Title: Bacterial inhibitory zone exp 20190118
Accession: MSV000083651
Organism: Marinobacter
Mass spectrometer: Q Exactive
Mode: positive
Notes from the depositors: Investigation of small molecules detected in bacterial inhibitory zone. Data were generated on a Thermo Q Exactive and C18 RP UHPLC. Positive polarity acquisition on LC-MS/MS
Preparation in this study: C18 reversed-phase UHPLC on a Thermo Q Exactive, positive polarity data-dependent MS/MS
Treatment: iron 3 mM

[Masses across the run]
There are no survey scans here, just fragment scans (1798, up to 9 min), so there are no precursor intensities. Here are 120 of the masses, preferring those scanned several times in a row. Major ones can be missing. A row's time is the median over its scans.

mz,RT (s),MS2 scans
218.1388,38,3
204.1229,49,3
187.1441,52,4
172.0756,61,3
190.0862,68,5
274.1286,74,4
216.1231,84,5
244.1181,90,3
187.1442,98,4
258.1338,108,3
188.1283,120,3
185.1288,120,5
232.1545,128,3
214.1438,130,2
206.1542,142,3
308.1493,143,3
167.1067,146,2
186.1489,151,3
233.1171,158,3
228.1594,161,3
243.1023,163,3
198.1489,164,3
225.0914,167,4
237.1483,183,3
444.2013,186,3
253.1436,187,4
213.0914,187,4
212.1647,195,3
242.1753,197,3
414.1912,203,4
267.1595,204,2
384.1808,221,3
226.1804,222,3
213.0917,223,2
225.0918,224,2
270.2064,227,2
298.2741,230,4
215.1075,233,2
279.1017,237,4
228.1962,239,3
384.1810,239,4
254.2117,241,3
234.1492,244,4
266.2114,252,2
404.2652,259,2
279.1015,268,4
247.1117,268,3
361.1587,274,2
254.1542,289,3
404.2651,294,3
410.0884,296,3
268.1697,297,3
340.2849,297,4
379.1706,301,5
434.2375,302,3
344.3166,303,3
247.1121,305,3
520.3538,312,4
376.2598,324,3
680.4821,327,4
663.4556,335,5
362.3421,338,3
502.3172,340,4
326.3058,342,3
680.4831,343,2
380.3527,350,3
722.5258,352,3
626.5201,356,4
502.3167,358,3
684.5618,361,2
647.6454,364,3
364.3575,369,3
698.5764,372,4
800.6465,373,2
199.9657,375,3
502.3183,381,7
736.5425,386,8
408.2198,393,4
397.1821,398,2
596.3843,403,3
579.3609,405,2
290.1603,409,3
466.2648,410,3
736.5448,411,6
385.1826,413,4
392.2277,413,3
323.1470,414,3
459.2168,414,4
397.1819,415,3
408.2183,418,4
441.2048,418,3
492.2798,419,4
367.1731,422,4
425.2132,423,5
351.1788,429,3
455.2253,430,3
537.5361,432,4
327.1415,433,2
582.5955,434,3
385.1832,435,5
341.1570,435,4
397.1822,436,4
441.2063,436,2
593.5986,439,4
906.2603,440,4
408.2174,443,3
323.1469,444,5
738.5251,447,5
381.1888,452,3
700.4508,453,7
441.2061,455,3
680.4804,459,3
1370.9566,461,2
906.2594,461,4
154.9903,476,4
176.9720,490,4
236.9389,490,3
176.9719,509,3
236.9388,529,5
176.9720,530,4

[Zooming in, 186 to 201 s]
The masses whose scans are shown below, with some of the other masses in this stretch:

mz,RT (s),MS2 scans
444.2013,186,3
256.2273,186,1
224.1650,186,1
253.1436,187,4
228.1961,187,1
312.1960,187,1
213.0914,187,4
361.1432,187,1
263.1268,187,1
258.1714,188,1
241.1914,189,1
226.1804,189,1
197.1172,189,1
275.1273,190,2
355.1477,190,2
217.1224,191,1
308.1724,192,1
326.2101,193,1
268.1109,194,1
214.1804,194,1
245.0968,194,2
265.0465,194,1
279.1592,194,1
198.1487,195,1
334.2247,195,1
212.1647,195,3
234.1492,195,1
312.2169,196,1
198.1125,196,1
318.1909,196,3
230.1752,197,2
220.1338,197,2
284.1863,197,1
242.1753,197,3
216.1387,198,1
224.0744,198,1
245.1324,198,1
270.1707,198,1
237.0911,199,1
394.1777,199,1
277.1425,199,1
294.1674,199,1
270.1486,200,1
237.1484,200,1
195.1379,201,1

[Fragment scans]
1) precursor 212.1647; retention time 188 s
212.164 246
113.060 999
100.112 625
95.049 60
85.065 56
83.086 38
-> The ion is C12H22NO2+.
Peaks: 85.065 = C5H9O+ | 95.049 = C6H7O+ | 100.112 = C6H14N+ | 113.060 = C6H9O2+ loss of C6H13N | 212.164 = C12H22NO2+ (precursor)

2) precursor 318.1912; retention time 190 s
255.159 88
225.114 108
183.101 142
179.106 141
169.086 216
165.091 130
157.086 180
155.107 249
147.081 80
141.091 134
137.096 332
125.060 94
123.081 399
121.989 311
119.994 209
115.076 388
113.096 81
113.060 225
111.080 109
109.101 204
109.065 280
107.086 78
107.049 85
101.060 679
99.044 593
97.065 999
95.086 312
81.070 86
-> The ion is C15H28NO6+.
Peaks: 81.070 = C6H9+ | 95.086 = C7H11+ | 97.065 = C6H9O+ | 99.044 = C5H7O2+ | 101.060 = C5H9O2+ | 107.049 = C7H7O+ | 107.086 = C8H11+ | 109.065 = C7H9O+ | 109.101 = C8H13+ | 111.080 = C7H11O+ | 113.060 = C6H9O2+ | 113.096 = C7H13O+ | 115.076 = C6H11O2+ | 125.060 = C7H9O2+ | 137.096 = C9H13O+ | 141.091 = C8H13O2+ | 147.081 = C10H11O+ | 155.107 = C9H15O2+ | 157.086 = C8H13O3+ | 165.091 = C10H13O2+ | 169.086 = C9H13O3+ | 183.101 = C10H15O3+ | 255.159 = C14H23O4+ loss of CH5NO2

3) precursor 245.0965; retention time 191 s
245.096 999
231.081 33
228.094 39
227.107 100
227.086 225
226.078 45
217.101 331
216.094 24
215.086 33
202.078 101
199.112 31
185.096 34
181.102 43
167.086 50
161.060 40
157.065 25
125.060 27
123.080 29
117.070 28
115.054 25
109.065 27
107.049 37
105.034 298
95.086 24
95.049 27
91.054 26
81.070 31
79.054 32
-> The ion is C18H13O+.
Peaks: 79.054 = C6H7+ | 91.054 = C7H7+ | 95.049 = C6H7O+ | 105.034 = C7H5O+ | 107.049 = C7H7O+ | 115.054 = C9H7+ | 157.065 = C11H9O+ loss of C7H4 | 202.078 = C16H10+• | 215.086 = C17H11+ loss of CH2O | 217.101 = C17H13+ loss of CO | 226.078 = C18H10+• | 227.086 = C18H11+ loss of H2O | 228.094 = C18H12+• | 231.081 = C17H11O+ loss of CH2 | 245.096 = C18H13O+ (precursor)

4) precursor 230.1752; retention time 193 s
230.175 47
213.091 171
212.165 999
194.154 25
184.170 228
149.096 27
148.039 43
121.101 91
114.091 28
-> The ion is C12H24NO3+.
Peaks: 121.101 = C9H13+ | 184.170 = C11H22NO+ loss of CH2O2 | 212.165 = C12H22NO2+ loss of H2O | 230.175 = C12H24NO3+ (precursor)

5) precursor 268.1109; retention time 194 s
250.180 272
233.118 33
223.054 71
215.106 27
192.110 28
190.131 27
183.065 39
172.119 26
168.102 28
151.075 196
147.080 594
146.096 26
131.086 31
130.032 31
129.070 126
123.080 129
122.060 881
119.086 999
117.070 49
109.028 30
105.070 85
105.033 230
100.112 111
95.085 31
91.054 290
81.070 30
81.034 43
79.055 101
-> Tentative formulas, best first: C12H18N3O2S+, score 0.30. Small ions: 129.070 C10H9+, 119.086 C9H11+, 105.070 C8H9+, 100.112 C6H14N+, 91.054 C7H7+, 79.055 C6H7+. Often a marker: 91.054 (benzyl or tropylium); isomers are possible.

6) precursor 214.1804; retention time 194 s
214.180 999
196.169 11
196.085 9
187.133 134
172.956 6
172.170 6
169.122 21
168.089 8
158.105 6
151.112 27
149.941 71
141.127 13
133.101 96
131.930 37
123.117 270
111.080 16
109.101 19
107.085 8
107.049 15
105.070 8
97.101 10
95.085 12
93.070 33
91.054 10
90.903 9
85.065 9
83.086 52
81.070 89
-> The ion is C12H24NO2+.
Peaks: 81.070 = C6H9+ | 83.086 = C6H11+ | 93.070 = C7H9+ | 95.085 = C7H11+ | 107.049 = C7H7O+ | 109.101 = C8H13+ | 111.080 = C7H11O+ | 123.117 = C9H15+ loss of C3H9NO2 | 133.101 = C10H13+ | 141.127 = C9H17O+ loss of C3H7NO | 151.112 = C10H15O+ | 169.122 = C10H17O2+ loss of C2H7N | 196.169 = C12H22NO+ loss of H2O | 214.180 = C12H24NO2+ (precursor)

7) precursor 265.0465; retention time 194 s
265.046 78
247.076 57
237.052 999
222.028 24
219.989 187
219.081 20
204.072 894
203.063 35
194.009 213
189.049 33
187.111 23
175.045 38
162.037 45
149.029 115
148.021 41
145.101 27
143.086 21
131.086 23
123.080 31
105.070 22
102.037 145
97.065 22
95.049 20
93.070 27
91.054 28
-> Best ion formula, uncertain: C12H13N2OS2+.
Possible structures for C12H12N2OS2 [M+H]+ (probability): CN(C)C=C(SC=O)c1nc2ccccc2s1 (in silico) (0.13) | none of these (0.87)
Peaks: 102.037 = C4H8NS+ | 148.021 = C8H6NS+ | 149.029 = C8H7NS+• | 162.037 = C9H8NS+ | 194.009 = C9H8NS2+ loss of C3H5NO | 204.072 = C11H12N2S+• | 219.989 = C10H6NOS2+ loss of C2H7N | 237.052 = C11H13N2S2+ loss of CO | 265.046 = C12H13N2OS2+ (precursor)

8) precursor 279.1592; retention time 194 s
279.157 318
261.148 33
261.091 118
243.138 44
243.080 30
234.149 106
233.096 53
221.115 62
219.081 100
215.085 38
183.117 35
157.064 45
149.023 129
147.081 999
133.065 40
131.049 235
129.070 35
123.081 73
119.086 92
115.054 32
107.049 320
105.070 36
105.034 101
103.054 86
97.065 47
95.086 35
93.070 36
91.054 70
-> The ion is C16H23O4+.
Peaks: 91.054 = C7H7+ | 97.065 = C6H9O+ | 103.054 = C8H7+ | 105.034 = C7H5O+ | 107.049 = C7H7O+ | 119.086 = C9H11+ | 131.049 = C9H7O+ | 147.081 = C10H11O+ | 149.023 = C8H5O3+ | 243.138 = C16H19O2+ loss of 2 H2O | 279.157 = C16H23O4+ (precursor)

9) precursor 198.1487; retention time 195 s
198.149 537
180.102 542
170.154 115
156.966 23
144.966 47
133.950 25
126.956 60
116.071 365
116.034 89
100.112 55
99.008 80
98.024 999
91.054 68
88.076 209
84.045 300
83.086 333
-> The ion is C11H20NO2+.
Peaks: 83.086 = C6H11+ | 84.045 = C4H6NO+ | 88.076 = C4H10NO+ | 91.054 = C7H7+ | 98.024 = C4H4NO2+ | 100.112 = C6H14N+ loss of C5H6O2 | 116.071 = C5H10NO2+ loss of C6H10 | 170.154 = C10H20NO+ loss of CO | 198.149 = C11H20NO2+ (precursor)

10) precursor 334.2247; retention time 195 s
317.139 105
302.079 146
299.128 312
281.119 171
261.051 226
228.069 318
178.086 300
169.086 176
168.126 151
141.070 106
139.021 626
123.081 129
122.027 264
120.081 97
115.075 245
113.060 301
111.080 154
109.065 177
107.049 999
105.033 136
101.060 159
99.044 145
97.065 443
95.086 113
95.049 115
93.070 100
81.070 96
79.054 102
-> Small ions: 141.070 C11H9+, 120.081 C8H10N+, 113.060 C6H9O2+, 109.065 C7H9O+, 101.060 C5H9O2+, 97.065 C6H9O+, 95.086 C7H11+, 95.049 C6H7O+, 93.070 C7H9+, 81.070 C6H9+, 79.054 C6H7+.

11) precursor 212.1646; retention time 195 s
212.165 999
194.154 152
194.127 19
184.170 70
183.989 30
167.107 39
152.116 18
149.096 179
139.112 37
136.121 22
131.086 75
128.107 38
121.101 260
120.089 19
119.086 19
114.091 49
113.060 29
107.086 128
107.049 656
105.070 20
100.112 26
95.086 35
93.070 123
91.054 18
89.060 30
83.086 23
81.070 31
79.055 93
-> The ion is C12H22NO2+.
Peaks: 79.055 = C6H7+ | 81.070 = C6H9+ | 93.070 = C7H9+ | 95.086 = C7H11+ | 107.049 = C7H7O+ | 107.086 = C8H11+ | 113.060 = C6H9O2+ loss of C6H13N | 114.091 = C6H12NO+ loss of C6H10O | 121.101 = C9H13+ loss of C3H9NO2 | 128.107 = C7H14NO+ loss of C5H8O | 131.086 = C10H11+ | 139.112 = C9H15O+ loss of C3H7NO | 149.096 = C10H13O+ | 167.107 = C10H15O2+ loss of C2H7N | 184.170 = C11H22NO+ loss of CO | 194.154 = C12H20NO+ loss of H2O | 212.165 = C12H22NO2+ (precursor)

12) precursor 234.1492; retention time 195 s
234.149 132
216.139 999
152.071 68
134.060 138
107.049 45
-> The ion is C14H20NO2+.
Peaks: 107.049 = C7H7O+ | 134.060 = C8H8NO+ | 152.071 = C8H10NO2+ loss of C6H10 | 216.139 = C14H18NO+ loss of H2O | 234.149 = C14H20NO2+ (precursor)

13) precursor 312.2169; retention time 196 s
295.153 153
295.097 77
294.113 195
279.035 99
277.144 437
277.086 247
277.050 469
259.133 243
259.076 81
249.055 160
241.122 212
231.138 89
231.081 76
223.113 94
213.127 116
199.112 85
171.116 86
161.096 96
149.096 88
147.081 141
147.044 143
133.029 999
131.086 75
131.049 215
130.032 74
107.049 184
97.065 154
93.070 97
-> Small ions: 149.096 C10H13O+, 97.065 C6H9O+, 93.070 C7H9+.

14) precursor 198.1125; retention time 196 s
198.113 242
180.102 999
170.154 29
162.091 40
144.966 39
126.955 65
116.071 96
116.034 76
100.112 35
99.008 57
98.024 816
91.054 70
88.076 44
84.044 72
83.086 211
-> Likely formula C10H15NO3 ([M+H]+, ion C10H16NO3+).
Possible structures for C10H15NO3 [M+H]+ (probability): 4-(cyclohexylamino)-4-oxobut-2-enoic acid, O=C(O)C=CC(=O)NC1CCCCC1 (0.17) | none of these (0.83)
Peaks: 83.086 = C6H11+ | 84.044 = C4H6NO+ | 88.076 = C4H10NO+ | 91.054 = C7H7+ | 98.024 = C4H4NO2+ | 99.008 = C4H3O3+ loss of C6H13N | 116.034 = C4H6NO3+ loss of C6H10 | 116.071 = C5H10NO2+ loss of C5H6O | 180.102 = C10H14NO2+ loss of H2O | 198.113 = C10H16NO3+ (precursor)

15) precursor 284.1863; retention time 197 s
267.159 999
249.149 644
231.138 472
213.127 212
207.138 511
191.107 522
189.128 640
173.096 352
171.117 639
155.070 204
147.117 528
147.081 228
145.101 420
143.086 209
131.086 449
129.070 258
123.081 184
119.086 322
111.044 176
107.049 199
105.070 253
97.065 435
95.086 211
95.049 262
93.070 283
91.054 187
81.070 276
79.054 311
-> Likely formula C15H22O4 ([M+NH4]+, ion C15H26NO4+).
Peaks: 79.054 = C6H7+ | 81.070 = C6H9+ | 91.054 = C7H7+ | 93.070 = C7H9+ | 95.049 = C6H7O+ | 95.086 = C7H11+ | 97.065 = C6H9O+ | 105.070 = C8H9+ | 107.049 = C7H7O+ | 111.044 = C6H7O2+ | 119.086 = C9H11+ | 129.070 = C10H9+ | 131.086 = C10H11+ | 143.086 = C11H11+ | 145.101 = C11H13+ | 147.081 = C10H11O+ | 147.117 = C11H15+ | 155.070 = C8H11O3+ | 171.117 = C13H15+ | 173.096 = C12H13O+ | 189.128 = C13H17O+ | 191.107 = C12H15O2+ | 207.138 = C13H19O2+ loss of C2H7NO2 | 213.127 = C15H17O+ | 231.138 = C15H19O2+ loss of 2 H2O + NH3 | 249.149 = C15H21O3+ loss of H2O + NH3 | 267.159 = C15H23O4+ loss of NH3

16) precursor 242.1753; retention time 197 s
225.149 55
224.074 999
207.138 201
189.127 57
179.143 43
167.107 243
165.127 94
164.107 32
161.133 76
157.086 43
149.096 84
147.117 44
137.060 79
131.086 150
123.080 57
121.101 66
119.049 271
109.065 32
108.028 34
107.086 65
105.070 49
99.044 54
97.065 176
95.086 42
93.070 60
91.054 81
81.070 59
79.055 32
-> Likely formula C13H20O3 ([M+NH4]+, ion C13H24NO3+).
Peaks: 81.070 = C6H9+ | 91.054 = C7H7+ | 93.070 = C7H9+ | 95.086 = C7H11+ | 97.065 = C6H9O+ | 99.044 = C5H7O2+ | 105.070 = C8H9+ | 107.086 = C8H11+ | 119.049 = C8H7O+ | 121.101 = C9H13+ | 131.086 = C10H11+ | 147.117 = C11H15+ | 149.096 = C10H13O+ | 157.086 = C8H13O3+ loss of C5H11N | 161.133 = C12H17+ | 165.127 = C11H17O+ loss of C2H7NO2 | 167.107 = C10H15O2+ loss of C3H9NO | 179.143 = C12H19O+ loss of CH5NO2 | 189.127 = C13H17O+ loss of 2 H2O + NH3 | 207.138 = C13H19O2+ loss of H2O + NH3 | 225.149 = C13H21O3+ loss of NH3

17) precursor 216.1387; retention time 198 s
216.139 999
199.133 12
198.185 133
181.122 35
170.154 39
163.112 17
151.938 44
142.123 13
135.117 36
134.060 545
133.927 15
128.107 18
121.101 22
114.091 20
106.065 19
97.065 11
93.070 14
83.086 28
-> Likely formula C14H17NO ([M+H]+, ion C14H18NO+).
Possible structures for C14H17NO [M+H]+ (probability): 3-cyclohexyl-1H-indol-5-ol, Oc1ccc2[nH]cc(C3CCCCC3)c2c1 (0.08) | 6-cyclohexyl-1,3-dihydroindol-2-one, O=C1Cc2ccc(C3CCCCC3)cc2N1 (0.04) | none of these (0.88)
Peaks: 83.086 = C6H11+ | 121.101 = C9H13+ loss of C5H5NO | 134.060 = C8H8NO+ loss of C6H10 | 135.117 = C10H15+ loss of C4H3NO | 216.139 = C14H18NO+ (precursor)

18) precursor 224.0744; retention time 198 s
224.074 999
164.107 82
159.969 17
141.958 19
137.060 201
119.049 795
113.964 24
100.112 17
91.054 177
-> Best ion formula, uncertain: C11H14NO2S+.
Peaks: 91.054 = C7H7+ | 119.049 = C8H7O+ | 137.060 = C8H9O2+ loss of C3H5NS | 164.107 = C10H14NO+ loss of COS | 224.074 = C11H14NO2S+ (precursor)

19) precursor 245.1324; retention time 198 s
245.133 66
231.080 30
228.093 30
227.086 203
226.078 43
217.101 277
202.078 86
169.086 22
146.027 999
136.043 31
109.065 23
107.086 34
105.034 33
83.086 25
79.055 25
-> Tentative formulas, best first: C11H21N2O2S+, score 0.17. Losses from the precursor: C2H4 to 217.101.

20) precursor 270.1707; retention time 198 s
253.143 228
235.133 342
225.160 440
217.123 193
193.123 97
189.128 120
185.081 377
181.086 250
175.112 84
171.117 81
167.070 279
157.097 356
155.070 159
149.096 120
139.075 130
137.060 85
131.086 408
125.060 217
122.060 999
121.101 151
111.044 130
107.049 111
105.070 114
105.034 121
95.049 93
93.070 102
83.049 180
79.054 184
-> The ion is C14H24NO4+.
Peaks: 79.054 = C6H7+ | 83.049 = C5H7O+ | 93.070 = C7H9+ | 95.049 = C6H7O+ | 105.034 = C7H5O+ | 105.070 = C8H9+ | 107.049 = C7H7O+ | 111.044 = C6H7O2+ | 121.101 = C9H13+ | 125.060 = C7H9O2+ | 131.086 = C10H11+ | 137.060 = C8H9O2+ | 139.075 = C8H11O2+ | 149.096 = C10H13O+ | 155.070 = C8H11O3+ | 167.070 = C9H11O3+ | 171.117 = C13H15+ | 175.112 = C12H15O+ | 181.086 = C10H13O3+ loss of C4H11NO | 185.081 = C9H13O4+ loss of C5H11N | 189.128 = C13H17O+ | 193.123 = C12H17O2+ loss of C2H7NO2 | 217.123 = C14H17O2+ loss of 2 H2O + NH3 | 235.133 = C14H19O3+ loss of H2O + NH3 | 253.143 = C14H21O4+ loss of NH3

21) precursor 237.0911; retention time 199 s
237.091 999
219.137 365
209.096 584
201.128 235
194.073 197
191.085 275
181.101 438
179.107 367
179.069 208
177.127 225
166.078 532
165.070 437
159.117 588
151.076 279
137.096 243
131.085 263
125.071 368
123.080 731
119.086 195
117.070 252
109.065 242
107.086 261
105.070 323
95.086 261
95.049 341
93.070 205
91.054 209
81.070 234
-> The ion is C16H13O2+.

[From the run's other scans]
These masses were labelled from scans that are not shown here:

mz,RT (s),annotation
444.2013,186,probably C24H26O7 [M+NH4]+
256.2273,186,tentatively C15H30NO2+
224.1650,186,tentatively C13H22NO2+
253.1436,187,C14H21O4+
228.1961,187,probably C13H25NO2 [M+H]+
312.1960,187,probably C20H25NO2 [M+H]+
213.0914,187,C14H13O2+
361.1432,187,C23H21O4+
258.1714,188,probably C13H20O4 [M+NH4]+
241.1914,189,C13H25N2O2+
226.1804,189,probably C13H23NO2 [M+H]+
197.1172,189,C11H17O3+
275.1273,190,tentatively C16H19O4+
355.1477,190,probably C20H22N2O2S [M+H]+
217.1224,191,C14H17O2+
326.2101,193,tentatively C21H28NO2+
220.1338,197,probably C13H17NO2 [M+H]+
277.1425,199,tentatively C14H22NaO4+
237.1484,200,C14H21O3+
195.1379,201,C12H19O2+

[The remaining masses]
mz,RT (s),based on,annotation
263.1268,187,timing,probably [M+Na]+ of the molecule that gives 258.1714 (C13H20O4)
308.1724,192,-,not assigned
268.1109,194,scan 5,not assigned
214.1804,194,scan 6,C12H24NO2+
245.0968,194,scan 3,C18H13O+
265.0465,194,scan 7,tentatively C12H13N2OS2+
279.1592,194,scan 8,C16H23O4+
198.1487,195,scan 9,C11H20NO2+
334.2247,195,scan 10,not assigned
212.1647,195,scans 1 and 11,C12H22NO2+
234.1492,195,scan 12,C14H20NO2+
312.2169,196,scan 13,not assigned
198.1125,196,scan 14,probably C10H15NO3 [M+H]+
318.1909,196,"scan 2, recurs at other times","C15H28NO6+ (perhaps background, or a peak's tail)"
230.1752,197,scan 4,C12H24NO3+
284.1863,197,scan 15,probably C15H22O4 [M+NH4]+
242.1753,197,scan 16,probably C13H20O3 [M+NH4]+
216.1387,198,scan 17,probably C14H17NO [M+H]+
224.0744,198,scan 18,tentatively C11H14NO2S+
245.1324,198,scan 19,not assigned
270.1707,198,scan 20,C14H24NO4+
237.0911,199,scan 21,probably C16H13O2+
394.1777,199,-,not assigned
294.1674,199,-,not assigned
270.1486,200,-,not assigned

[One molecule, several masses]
- At 188 s, 2 masses probably come from one molecule, C13H20O4: 258.1714 [M+NH4]+ and 263.1268 [M+Na]+.